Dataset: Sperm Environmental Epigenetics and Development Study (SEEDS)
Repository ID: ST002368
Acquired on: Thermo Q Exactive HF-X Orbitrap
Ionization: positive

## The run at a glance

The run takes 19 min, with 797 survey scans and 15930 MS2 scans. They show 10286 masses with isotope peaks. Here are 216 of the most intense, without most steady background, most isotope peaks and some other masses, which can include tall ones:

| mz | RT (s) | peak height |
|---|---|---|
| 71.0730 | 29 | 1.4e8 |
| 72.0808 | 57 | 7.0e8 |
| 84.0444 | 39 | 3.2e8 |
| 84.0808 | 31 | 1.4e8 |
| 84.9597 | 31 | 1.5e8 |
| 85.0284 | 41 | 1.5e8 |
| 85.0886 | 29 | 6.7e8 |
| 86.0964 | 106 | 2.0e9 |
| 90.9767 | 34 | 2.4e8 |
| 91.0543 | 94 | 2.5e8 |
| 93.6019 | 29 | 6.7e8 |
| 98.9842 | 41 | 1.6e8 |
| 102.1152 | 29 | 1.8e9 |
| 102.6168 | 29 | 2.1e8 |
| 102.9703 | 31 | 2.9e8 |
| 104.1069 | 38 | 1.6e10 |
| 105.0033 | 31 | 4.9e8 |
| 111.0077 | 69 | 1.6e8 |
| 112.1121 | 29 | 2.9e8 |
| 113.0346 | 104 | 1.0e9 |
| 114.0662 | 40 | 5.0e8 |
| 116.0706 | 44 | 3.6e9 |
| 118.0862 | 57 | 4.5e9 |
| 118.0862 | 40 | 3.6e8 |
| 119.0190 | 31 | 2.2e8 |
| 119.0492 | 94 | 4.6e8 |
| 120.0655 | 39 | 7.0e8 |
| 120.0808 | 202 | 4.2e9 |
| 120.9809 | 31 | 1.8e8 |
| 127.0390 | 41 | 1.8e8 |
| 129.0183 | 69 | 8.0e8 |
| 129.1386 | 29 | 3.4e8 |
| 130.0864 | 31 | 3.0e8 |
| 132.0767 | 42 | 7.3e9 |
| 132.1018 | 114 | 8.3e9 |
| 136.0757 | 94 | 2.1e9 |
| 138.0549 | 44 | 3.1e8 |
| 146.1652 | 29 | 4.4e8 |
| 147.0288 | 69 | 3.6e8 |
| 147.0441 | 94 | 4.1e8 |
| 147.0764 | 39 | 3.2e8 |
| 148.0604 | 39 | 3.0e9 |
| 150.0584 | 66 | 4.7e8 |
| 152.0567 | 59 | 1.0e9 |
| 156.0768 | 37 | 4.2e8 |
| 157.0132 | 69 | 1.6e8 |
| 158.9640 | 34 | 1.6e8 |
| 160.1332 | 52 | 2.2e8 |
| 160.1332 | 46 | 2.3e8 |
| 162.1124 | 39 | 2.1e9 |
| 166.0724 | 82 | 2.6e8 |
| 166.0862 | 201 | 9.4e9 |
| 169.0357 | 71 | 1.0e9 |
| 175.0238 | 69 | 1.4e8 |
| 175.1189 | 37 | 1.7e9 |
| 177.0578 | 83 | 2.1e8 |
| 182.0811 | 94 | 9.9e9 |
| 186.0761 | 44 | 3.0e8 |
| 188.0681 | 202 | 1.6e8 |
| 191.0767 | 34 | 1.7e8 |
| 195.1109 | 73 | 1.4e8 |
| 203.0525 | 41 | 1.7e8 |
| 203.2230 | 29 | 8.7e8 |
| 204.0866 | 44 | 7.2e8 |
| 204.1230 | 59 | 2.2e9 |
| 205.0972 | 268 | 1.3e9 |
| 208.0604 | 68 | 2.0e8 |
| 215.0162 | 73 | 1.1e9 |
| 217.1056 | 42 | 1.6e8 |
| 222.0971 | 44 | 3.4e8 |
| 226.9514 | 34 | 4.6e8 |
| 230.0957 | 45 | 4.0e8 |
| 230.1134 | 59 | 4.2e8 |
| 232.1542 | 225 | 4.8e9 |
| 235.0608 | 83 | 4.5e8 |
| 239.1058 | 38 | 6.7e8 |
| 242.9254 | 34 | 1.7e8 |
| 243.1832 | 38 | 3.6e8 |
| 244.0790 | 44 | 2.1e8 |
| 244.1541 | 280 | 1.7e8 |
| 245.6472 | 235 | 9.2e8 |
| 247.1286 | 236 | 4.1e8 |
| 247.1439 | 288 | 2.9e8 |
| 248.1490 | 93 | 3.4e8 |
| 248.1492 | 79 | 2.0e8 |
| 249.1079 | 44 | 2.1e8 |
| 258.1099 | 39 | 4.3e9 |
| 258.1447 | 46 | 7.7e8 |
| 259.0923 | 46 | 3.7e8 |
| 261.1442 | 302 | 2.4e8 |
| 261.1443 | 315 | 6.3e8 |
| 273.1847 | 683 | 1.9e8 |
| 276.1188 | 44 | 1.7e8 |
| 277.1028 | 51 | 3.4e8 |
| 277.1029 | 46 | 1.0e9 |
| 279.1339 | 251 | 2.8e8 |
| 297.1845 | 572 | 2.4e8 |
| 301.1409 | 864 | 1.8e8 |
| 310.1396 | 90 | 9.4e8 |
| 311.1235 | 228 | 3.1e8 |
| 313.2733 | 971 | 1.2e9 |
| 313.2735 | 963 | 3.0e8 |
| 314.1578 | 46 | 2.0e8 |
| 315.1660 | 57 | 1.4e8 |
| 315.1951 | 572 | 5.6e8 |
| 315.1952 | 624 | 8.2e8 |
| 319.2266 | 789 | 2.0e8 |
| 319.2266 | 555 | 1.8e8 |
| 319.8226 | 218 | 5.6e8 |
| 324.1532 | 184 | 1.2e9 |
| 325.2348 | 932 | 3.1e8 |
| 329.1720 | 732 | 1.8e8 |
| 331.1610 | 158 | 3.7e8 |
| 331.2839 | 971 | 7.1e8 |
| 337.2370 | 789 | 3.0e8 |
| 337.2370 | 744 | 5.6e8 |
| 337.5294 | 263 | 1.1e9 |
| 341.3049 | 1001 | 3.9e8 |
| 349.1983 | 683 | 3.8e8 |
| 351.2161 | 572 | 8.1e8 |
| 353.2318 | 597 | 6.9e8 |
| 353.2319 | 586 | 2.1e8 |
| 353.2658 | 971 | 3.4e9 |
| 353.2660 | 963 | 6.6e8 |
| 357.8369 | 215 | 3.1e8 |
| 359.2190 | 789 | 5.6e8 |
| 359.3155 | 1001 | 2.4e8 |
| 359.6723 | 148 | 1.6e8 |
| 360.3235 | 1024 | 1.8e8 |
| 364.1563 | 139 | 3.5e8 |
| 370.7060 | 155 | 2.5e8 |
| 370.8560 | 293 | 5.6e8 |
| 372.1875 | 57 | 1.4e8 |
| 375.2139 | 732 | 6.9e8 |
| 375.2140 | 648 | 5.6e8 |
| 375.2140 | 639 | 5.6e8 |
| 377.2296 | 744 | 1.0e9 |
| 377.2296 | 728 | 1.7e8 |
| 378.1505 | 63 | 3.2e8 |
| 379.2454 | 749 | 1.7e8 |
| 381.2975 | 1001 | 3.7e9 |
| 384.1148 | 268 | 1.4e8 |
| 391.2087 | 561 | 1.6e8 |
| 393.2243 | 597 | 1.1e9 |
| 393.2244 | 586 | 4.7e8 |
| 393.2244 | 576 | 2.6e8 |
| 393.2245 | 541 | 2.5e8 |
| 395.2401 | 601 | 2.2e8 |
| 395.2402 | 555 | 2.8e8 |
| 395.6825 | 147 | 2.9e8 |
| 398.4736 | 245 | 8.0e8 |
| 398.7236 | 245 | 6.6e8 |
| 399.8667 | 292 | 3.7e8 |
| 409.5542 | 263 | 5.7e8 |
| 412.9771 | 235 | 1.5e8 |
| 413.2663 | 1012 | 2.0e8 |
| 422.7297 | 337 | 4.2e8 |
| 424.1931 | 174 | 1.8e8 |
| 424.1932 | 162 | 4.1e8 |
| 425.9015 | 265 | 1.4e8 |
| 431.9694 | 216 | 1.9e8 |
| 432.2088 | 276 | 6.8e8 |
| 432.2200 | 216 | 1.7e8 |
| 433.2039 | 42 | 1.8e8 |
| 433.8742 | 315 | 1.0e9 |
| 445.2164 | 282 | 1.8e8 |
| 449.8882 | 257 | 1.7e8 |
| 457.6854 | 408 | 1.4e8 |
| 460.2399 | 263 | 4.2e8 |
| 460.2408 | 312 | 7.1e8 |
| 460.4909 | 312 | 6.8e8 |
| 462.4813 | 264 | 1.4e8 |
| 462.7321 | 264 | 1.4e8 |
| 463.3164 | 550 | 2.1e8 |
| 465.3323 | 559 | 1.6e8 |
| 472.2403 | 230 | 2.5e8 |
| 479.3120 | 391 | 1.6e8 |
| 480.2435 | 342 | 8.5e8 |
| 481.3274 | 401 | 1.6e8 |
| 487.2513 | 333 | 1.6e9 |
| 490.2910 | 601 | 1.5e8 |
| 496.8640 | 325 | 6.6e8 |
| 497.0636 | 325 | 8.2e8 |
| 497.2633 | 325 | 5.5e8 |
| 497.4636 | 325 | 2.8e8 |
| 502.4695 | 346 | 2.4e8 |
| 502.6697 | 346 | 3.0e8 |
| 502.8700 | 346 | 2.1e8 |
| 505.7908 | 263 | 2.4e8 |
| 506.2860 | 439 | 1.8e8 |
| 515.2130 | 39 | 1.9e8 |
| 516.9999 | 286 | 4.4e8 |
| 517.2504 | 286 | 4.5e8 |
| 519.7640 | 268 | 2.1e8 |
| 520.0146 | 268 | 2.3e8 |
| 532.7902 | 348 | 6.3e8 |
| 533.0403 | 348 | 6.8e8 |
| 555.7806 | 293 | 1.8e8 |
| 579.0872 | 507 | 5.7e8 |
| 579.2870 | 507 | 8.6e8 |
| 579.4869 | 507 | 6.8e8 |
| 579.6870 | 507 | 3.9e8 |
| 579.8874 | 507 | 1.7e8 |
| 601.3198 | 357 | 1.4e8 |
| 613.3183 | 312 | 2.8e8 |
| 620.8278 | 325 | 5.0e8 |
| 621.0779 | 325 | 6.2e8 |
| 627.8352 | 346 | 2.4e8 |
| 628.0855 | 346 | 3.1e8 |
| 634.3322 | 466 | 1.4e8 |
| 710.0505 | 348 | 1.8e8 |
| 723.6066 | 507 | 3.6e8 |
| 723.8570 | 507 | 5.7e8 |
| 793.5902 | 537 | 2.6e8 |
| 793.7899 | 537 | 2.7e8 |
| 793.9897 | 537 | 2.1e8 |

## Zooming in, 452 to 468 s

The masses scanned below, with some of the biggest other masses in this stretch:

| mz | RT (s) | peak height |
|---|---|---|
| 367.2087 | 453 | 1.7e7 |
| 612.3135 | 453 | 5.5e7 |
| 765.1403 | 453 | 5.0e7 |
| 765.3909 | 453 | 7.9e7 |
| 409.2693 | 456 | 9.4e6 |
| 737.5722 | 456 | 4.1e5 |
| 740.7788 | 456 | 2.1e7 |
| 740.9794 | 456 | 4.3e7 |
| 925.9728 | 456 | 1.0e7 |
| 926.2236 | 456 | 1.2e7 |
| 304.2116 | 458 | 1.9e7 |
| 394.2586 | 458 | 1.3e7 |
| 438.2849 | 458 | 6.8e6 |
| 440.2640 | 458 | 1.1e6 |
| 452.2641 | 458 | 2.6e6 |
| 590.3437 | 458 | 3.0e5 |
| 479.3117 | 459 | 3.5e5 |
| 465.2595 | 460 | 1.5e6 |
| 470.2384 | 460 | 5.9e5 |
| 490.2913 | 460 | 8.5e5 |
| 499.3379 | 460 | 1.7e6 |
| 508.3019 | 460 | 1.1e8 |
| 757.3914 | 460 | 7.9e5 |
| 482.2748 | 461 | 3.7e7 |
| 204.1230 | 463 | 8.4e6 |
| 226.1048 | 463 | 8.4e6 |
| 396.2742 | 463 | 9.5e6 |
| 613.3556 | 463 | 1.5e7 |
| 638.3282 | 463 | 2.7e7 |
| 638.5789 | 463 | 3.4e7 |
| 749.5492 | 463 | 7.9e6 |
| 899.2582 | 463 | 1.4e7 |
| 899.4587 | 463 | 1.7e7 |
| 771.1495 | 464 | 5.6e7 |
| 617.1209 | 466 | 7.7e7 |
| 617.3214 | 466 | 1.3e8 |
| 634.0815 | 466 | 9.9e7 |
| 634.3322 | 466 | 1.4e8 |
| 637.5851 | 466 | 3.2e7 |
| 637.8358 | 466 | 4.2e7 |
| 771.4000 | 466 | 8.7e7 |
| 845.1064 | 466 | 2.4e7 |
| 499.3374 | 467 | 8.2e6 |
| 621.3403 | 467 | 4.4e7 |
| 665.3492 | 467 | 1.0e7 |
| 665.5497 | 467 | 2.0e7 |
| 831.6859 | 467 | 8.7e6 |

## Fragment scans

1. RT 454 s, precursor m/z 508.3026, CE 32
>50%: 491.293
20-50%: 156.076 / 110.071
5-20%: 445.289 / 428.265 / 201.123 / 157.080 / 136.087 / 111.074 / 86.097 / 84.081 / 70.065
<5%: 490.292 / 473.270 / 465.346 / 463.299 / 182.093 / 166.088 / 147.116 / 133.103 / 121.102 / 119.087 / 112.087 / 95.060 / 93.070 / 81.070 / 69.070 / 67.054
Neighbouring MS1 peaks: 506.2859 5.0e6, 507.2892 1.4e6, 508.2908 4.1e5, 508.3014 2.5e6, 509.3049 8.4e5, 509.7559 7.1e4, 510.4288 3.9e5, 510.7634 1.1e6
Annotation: Ion formula C26H42N3O7+; adduct and structure open. This scan alone may not settle the call. Much of the strong signal is not assigned to this ion.

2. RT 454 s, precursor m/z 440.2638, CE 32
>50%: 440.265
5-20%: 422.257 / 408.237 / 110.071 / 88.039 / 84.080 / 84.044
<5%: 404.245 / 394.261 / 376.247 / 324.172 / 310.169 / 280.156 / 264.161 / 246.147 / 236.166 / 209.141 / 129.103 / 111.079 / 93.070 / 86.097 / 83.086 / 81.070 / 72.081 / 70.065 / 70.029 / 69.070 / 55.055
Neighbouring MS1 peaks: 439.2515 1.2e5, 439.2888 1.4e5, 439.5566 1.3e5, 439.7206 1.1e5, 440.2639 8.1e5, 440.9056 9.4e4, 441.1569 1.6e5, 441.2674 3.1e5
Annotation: Ion formula probably C23H38NO7+.

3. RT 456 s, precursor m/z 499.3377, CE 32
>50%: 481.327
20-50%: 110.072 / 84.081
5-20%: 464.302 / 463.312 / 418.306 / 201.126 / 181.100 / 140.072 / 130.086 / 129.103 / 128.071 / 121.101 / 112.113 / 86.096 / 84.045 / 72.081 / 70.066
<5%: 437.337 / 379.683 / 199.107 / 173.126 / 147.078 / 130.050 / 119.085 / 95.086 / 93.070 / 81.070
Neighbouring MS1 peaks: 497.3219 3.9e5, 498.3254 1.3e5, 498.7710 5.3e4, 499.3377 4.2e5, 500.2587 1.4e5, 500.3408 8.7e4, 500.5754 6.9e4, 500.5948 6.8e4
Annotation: Ion formula probably C26H47N2O7+.
Peaks:
m/z 70.066 C4H8N+
m/z 72.081 C4H10N+
m/z 81.070 C6H9+
m/z 84.045 C4H6NO+
m/z 84.081 C5H10N+
m/z 86.096 C5H12N+
m/z 112.113 C7H14N+
m/z 121.101 C9H13+
m/z 128.071 C6H10NO2+
m/z 129.103 C6H13N2O+
m/z 130.050 C5H8NO3+
m/z 130.086 C6H12NO2+
m/z 199.107 C9H15N2O3+
m/z 437.337 C25H45N2O4+ (CH2O3 lost)
m/z 464.302 C26H42NO6+ (H2O + NH3 lost)
m/z 481.327 C26H45N2O6+ (H2O lost)

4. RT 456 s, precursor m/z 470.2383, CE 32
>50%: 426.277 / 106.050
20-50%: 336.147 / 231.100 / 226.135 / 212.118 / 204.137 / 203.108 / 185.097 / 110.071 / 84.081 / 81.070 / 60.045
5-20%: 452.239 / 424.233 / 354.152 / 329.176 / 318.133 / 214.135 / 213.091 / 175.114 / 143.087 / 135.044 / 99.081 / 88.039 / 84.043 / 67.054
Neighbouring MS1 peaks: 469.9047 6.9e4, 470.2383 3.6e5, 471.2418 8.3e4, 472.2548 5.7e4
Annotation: Ion formula probably C23H36NO9+.

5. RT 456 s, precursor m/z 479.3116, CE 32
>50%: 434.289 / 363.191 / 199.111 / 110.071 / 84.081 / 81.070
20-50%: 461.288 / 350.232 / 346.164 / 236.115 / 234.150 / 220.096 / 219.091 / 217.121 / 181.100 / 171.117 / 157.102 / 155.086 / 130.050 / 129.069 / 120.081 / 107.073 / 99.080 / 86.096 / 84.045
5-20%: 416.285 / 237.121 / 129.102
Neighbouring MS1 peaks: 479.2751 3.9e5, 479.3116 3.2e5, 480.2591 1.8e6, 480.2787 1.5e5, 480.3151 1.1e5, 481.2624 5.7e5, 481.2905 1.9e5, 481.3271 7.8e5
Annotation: Ion formula C26H43N2O6+; adduct and structure open. This scan alone may not settle the call. The spectrum may be mixed.
Peaks:
m/z 81.070 C6H9+
m/z 84.045 C4H6NO+
m/z 84.081 C5H10N+
m/z 86.096 C5H12N+
m/z 99.080 C6H11O+
m/z 107.073 C7H9N+•
m/z 120.081 C8H10N+
m/z 129.102 C6H13N2O+
m/z 130.050 C5H8NO3+
m/z 155.086 C12H11+
m/z 157.102 C12H13+
m/z 171.117 C13H15+
m/z 181.100 C14H13+
m/z 199.111 C14H15O+
m/z 219.091 C15H11N2+
m/z 236.115 C12H16N2O3+•
m/z 350.232 C20H32NO4+
m/z 363.191 C19H27N2O5+
m/z 434.289 C25H40NO5+ (CH3NO lost)

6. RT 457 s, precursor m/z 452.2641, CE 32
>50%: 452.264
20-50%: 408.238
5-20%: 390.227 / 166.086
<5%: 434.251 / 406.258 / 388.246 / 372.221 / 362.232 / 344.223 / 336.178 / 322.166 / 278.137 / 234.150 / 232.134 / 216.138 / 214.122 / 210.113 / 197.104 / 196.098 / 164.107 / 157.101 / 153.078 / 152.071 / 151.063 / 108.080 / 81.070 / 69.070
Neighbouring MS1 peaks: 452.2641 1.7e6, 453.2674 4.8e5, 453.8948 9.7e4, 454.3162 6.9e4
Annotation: Ion formula probably C24H38NO7+.
Peaks:
m/z 69.070 C5H9+
m/z 81.070 C6H9+
m/z 152.071 C8H10NO2+
m/z 164.107 C10H14NO+
m/z 166.086 C9H12NO2+
m/z 196.098 C10H14NO3+
m/z 210.113 C11H16NO3+
m/z 214.122 C14H16NO+
m/z 232.134 C14H18NO2+
m/z 234.150 C14H20NO2+
m/z 344.223 C21H30NO3+
m/z 390.227 C22H32NO5+ (C2H6O2 lost)
m/z 406.258 C23H36NO5+ (CH2O2 lost)
m/z 408.238 C22H34NO6+ (C2H4O lost)
m/z 452.264 C24H38NO7+ precursor

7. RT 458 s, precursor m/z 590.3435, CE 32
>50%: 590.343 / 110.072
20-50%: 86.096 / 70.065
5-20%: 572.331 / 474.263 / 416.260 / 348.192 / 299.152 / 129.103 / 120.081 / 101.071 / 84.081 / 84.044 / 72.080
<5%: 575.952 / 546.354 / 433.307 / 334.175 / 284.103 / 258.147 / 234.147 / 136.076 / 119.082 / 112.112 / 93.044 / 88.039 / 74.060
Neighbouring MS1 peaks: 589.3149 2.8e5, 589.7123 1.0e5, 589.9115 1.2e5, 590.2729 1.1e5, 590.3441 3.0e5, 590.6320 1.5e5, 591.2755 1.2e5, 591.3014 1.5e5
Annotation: Tentative formulas, best first: C31H48N3O8+ 0.70. If right, neutral C31H47N3O8, [M+H]+. If C31H48N3O8+: assigned product ions: 572.331 C31H46N3O7+, 546.354 C30H48N3O6+, 474.263 C30H36NO4+, 433.307 C25H41N2O4+, 416.260 C28H34NO2+, 348.192 C18H26N3O4+, 284.103 C15H14N3O3+, 136.076 C8H10NO+, 129.103 C6H13N2O+, 120.081 C8H10N+, 119.082 C4H11N2O2+, 112.112 C7H14N+, 110.072 C5H8N3+, 101.071 C4H9N2O+, 93.044 C5H5N2+, 88.039 C3H6NO2+, 86.096 C5H12N+, 84.081 C5H10N+, 84.044 C4H6NO+, 74.060 C3H8NO+, 72.080 C4H10N+, 70.065 C4H8N+. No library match. The spectrum may be mixed.

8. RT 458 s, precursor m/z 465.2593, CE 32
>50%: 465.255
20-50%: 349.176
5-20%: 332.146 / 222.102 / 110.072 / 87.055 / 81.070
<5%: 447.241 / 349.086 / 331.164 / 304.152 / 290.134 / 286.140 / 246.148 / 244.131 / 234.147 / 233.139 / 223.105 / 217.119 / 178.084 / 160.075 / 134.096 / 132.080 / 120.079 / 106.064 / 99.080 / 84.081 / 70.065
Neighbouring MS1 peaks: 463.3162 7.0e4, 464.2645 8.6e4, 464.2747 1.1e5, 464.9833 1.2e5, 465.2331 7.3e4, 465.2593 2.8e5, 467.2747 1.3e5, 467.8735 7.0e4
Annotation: Low-mass fragments fit 87.055 C3H7N2O+, 81.070 C6H9+, 70.065 C4H8N+. No confident formula. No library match.

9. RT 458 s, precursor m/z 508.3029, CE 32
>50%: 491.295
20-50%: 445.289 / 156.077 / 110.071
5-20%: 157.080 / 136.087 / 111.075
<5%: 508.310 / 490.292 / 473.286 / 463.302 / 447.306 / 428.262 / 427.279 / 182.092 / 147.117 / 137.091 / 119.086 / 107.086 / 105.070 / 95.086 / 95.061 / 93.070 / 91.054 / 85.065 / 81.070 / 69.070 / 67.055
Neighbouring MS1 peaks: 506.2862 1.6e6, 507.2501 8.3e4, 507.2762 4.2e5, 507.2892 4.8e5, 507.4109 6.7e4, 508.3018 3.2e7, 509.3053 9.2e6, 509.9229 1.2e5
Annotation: Ion formula C26H42N3O7+; adduct and structure open. This scan alone may not settle the call.

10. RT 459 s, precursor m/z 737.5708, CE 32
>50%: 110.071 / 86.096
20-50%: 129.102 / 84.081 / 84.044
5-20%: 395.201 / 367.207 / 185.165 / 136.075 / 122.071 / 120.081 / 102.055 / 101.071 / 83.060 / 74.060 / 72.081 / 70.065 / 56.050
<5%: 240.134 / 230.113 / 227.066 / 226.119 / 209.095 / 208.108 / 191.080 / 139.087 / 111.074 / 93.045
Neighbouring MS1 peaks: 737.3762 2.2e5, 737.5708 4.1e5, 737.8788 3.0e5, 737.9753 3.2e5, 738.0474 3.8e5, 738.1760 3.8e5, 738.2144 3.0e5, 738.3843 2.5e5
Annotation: Low-mass fragments fit 136.075 C8H10NO+, 129.102 C6H13N2O+, 122.071 C6H8N3+, 120.081 C8H10N+, 110.071 C5H8N3+, 102.055 C4H8NO2+, 101.071 C4H9N2O+, 86.096 C5H12N+, 84.081 C5H10N+, 84.044 C4H6NO+, 83.060 C4H7N2+, 74.060 C3H8NO+, 72.081 C4H10N+, 70.065 C4H8N+, 56.050 C3H6N+. Possible markers: 136.075 (tyrosine immonium), 120.081 (phenylalanine immonium), 110.071 (histidine immonium). No confident formula. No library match. The spectrum may be mixed.

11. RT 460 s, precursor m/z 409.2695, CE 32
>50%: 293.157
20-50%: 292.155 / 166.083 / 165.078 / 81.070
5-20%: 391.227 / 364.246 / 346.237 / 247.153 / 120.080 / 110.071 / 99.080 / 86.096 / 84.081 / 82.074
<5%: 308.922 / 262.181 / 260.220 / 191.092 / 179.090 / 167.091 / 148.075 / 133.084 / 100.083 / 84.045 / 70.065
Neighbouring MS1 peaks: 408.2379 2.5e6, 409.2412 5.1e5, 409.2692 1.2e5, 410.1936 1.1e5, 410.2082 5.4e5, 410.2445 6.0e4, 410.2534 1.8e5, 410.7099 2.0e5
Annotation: Ion formula C22H37N2O5+; adduct and structure open. This scan alone may not settle the call. The spectrum may be mixed.
Peaks:
m/z 81.070 C6H9+
m/z 84.081 C5H10N+
m/z 86.096 C5H12N+
m/z 99.080 C6H11O+
m/z 120.080 C8H10N+
m/z 148.075 C9H10NO+
m/z 165.078 C9H11NO2+•
m/z 167.091 C6H15O5+
m/z 262.181 C16H24NO2+
m/z 292.155 C16H22NO4+
m/z 346.237 C21H32NO3+ (CH5NO2 lost)

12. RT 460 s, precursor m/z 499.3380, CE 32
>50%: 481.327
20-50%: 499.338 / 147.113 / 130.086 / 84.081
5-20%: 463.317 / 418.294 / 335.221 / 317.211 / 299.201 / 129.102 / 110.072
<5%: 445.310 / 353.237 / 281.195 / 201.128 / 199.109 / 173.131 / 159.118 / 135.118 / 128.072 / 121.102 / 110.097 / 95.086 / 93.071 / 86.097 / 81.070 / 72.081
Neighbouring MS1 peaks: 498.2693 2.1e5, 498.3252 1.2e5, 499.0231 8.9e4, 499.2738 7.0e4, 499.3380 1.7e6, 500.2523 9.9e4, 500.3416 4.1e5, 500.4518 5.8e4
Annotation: C26H47N2O7+; most likely C26H46N2O7 as [M+H]+. No structure assigned.
Peaks:
m/z 84.081 C5H10N+
m/z 129.102 C6H13N2O+
m/z 130.086 C6H12NO2+
m/z 147.113 C6H15N2O2+
m/z 201.128 C14H17O+
m/z 335.221 C20H31O4+
m/z 418.294 C25H40NO4+
m/z 463.317 C26H43N2O5+ (2 H2O lost)
m/z 481.327 C26H45N2O6+ (H2O lost)
m/z 499.338 C26H47N2O7+ precursor

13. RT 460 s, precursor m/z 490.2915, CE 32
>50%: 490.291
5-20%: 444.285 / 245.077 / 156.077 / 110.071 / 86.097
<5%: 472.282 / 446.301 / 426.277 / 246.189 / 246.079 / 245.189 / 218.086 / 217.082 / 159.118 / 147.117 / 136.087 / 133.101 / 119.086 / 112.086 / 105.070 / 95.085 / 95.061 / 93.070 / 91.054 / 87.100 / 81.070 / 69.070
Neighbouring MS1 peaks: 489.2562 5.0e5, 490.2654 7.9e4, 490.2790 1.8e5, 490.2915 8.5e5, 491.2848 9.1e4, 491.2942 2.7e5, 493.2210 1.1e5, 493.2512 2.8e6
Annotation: C26H40N3O6+; most likely C26H39N3O6 as [M+H]+. No structure assigned. This scan alone may not settle the call.
Peaks:
m/z 69.070 C5H9+
m/z 81.070 C6H9+
m/z 86.097 C5H12N+
m/z 91.054 C7H7+
m/z 93.070 C7H9+
m/z 95.061 C5H7N2+
m/z 95.085 C7H11+
m/z 105.070 C8H9+
m/z 110.071 C5H8N3+
m/z 112.086 C5H10N3+
m/z 119.086 C9H11+
m/z 133.101 C10H13+
m/z 136.087 C7H10N3+
m/z 147.117 C11H15+
m/z 156.077 C6H10N3O2+
m/z 159.118 C12H15+
m/z 217.082 C8H13N2O5+
m/z 245.077 C9H13N2O6+
m/z 245.189 C15H23N3+•
m/z 246.079 C16H10N2O+•
m/z 426.277 C25H36N3O3+ (CH2O2 + H2O lost)
m/z 444.285 C25H38N3O4+ (CH2O2 lost)
m/z 446.301 C25H40N3O4+ (CO2 lost)
m/z 472.282 C26H38N3O5+ (H2O lost)
m/z 490.291 C26H40N3O6+ precursor

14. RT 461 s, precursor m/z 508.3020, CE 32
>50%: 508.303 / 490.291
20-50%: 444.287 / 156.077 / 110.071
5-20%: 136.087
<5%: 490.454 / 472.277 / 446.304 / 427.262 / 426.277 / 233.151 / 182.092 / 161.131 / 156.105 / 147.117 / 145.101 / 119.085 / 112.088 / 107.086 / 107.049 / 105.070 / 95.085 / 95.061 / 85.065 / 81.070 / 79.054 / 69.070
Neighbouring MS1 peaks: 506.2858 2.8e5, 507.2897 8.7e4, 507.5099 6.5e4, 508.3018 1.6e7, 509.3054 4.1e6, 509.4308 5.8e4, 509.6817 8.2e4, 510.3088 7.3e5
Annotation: C26H42N3O7+; most likely C26H41N3O7 as [M+H]+. No structure assigned.
Peaks:
m/z 105.070 C8H9+
m/z 110.071 C5H8N3+
m/z 136.087 C7H10N3+
m/z 156.077 C6H10N3O2+
m/z 444.287 C25H38N3O4+ (CH2O2 + H2O lost)
m/z 490.291 C26H40N3O6+ (H2O lost)
m/z 508.303 C26H42N3O7+ precursor

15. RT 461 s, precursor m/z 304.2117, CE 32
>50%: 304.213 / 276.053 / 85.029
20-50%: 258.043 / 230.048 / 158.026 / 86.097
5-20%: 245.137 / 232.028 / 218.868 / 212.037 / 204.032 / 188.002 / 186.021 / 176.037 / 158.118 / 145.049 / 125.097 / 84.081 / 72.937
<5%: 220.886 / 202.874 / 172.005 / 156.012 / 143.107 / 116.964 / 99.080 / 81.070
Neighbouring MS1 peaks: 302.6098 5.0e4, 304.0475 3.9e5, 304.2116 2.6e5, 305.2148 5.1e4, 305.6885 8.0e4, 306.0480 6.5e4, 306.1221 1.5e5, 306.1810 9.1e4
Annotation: Ion formula probably C15H30NO5+. Much of the strong signal is not assigned to this ion. The spectrum may be mixed.

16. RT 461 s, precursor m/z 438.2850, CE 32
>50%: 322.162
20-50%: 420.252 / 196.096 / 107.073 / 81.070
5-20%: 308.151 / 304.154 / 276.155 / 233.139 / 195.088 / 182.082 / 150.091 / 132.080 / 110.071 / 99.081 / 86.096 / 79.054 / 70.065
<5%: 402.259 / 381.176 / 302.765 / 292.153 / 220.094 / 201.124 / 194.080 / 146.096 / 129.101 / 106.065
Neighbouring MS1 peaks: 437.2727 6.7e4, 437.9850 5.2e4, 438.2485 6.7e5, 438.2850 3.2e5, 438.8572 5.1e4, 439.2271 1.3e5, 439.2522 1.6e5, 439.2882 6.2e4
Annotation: Ion formula probably C24H40NO6+. This scan alone may not settle the call. The spectrum may be mixed.
Peaks:
m/z 70.065 C4H8N+
m/z 79.054 C6H7+
m/z 81.070 C6H9+
m/z 86.096 C5H12N+
m/z 99.081 C6H11O+
m/z 107.073 C7H9N+•
m/z 132.080 C9H10N+
m/z 150.091 C9H12NO+
m/z 182.082 C9H12NO3+
m/z 195.088 C10H13NO3+•
m/z 196.096 C10H14NO3+
m/z 233.139 C11H21O5+
m/z 420.252 C24H36O6+•

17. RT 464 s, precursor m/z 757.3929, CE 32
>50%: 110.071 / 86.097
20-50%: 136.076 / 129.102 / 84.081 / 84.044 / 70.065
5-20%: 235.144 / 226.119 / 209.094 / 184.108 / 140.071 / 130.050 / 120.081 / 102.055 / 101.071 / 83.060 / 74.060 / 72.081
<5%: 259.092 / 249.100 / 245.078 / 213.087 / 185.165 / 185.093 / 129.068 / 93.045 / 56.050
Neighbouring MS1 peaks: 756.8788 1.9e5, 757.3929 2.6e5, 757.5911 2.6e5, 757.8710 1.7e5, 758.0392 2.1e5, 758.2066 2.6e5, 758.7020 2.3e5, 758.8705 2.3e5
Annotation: Low-mass fragments fit 140.071 C7H10NO2+, 136.076 C8H10NO+, 130.050 C5H8NO3+, 129.102 C6H13N2O+, 120.081 C8H10N+, 110.071 C5H8N3+, 102.055 C4H8NO2+, 101.071 C4H9N2O+, 86.097 C5H12N+, 84.081 C5H10N+, 84.044 C4H6NO+, 83.060 C4H7N2+, 74.060 C3H8NO+, 72.081 C4H10N+, 70.065 C4H8N+. Possible markers: 136.076 (tyrosine immonium), 120.081 (phenylalanine immonium), 110.071 (histidine immonium). No confident formula. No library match. The spectrum may be mixed.

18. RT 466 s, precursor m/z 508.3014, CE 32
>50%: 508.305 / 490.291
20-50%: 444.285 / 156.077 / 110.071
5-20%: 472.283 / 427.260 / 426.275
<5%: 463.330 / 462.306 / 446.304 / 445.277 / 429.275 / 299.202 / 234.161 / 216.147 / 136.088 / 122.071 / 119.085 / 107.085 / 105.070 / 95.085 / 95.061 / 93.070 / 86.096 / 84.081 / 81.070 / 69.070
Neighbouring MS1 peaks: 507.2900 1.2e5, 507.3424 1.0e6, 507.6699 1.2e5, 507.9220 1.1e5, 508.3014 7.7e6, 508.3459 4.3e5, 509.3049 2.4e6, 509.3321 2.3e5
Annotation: C26H42N3O7+; most likely C26H41N3O7 as [M+H]+. No structure assigned.
Peaks:
m/z 110.071 C5H8N3+
m/z 156.077 C6H10N3O2+
m/z 426.275 C25H36N3O3+
m/z 427.260 C25H35N2O4+
m/z 444.285 C25H38N3O4+ (CH2O2 + H2O lost)
m/z 472.283 C26H38N3O5+ (2 H2O lost)
m/z 490.291 C26H40N3O6+ (H2O lost)
m/z 508.305 C26H42N3O7+ precursor

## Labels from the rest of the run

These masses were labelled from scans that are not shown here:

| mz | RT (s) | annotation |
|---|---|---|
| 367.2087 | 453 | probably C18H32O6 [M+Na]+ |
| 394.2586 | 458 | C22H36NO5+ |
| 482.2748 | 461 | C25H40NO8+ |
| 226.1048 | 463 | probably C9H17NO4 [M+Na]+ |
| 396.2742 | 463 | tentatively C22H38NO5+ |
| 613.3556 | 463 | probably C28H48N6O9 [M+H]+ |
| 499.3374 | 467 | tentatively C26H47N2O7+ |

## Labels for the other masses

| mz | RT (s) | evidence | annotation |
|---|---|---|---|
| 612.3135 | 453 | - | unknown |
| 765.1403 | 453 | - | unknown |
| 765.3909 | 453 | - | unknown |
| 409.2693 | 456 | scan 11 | probably C22H37N2O5+ (the spectrum may be mixed) |
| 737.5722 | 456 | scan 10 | unknown |
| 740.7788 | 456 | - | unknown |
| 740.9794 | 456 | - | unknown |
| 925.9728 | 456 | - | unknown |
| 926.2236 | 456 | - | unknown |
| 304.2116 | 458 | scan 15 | tentatively C15H30NO5+ (the spectrum may be mixed) |
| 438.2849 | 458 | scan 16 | tentatively C24H40NO6+ (the spectrum may be mixed) |
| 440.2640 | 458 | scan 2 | tentatively C23H38NO7+ |
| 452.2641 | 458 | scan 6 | tentatively C24H38NO7+ |
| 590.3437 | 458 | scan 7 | unknown |
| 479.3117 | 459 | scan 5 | probably C26H43N2O6+ (the spectrum may be mixed) |
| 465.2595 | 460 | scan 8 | unknown |
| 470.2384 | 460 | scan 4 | tentatively C23H36NO9+ |
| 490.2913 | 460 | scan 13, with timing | probably [M+H-H2O]+ of the molecule that gives 508.3019 (C26H41N3O7) |
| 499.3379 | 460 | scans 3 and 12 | probably C26H46N2O7 [M+H]+ |
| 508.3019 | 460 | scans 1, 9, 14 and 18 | probably C26H41N3O7 [M+H]+ |
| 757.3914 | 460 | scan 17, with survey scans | probably an isotope peak of 755.3921 |
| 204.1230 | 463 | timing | probably [M+H]+ of the molecule that gives 226.1048 (C9H17NO4) |
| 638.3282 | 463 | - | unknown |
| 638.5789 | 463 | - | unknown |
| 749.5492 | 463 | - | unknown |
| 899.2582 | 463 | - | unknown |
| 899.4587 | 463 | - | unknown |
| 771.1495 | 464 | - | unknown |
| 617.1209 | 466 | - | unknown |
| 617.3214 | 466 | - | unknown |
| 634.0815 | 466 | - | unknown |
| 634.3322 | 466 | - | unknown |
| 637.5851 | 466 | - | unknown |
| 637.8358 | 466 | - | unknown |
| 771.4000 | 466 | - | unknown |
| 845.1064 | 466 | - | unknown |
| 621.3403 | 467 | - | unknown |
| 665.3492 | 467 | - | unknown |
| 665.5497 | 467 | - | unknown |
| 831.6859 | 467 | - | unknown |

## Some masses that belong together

- At 460 s, 2 masses probably come from one molecule, C26H41N3O7: 508.3019 [M+H]+ and 490.2913 [M+H-H2O]+.
- At 463 s, 2 masses probably come from one molecule, C9H17NO4: 226.1048 [M+Na]+ and 204.1230 [M+H]+.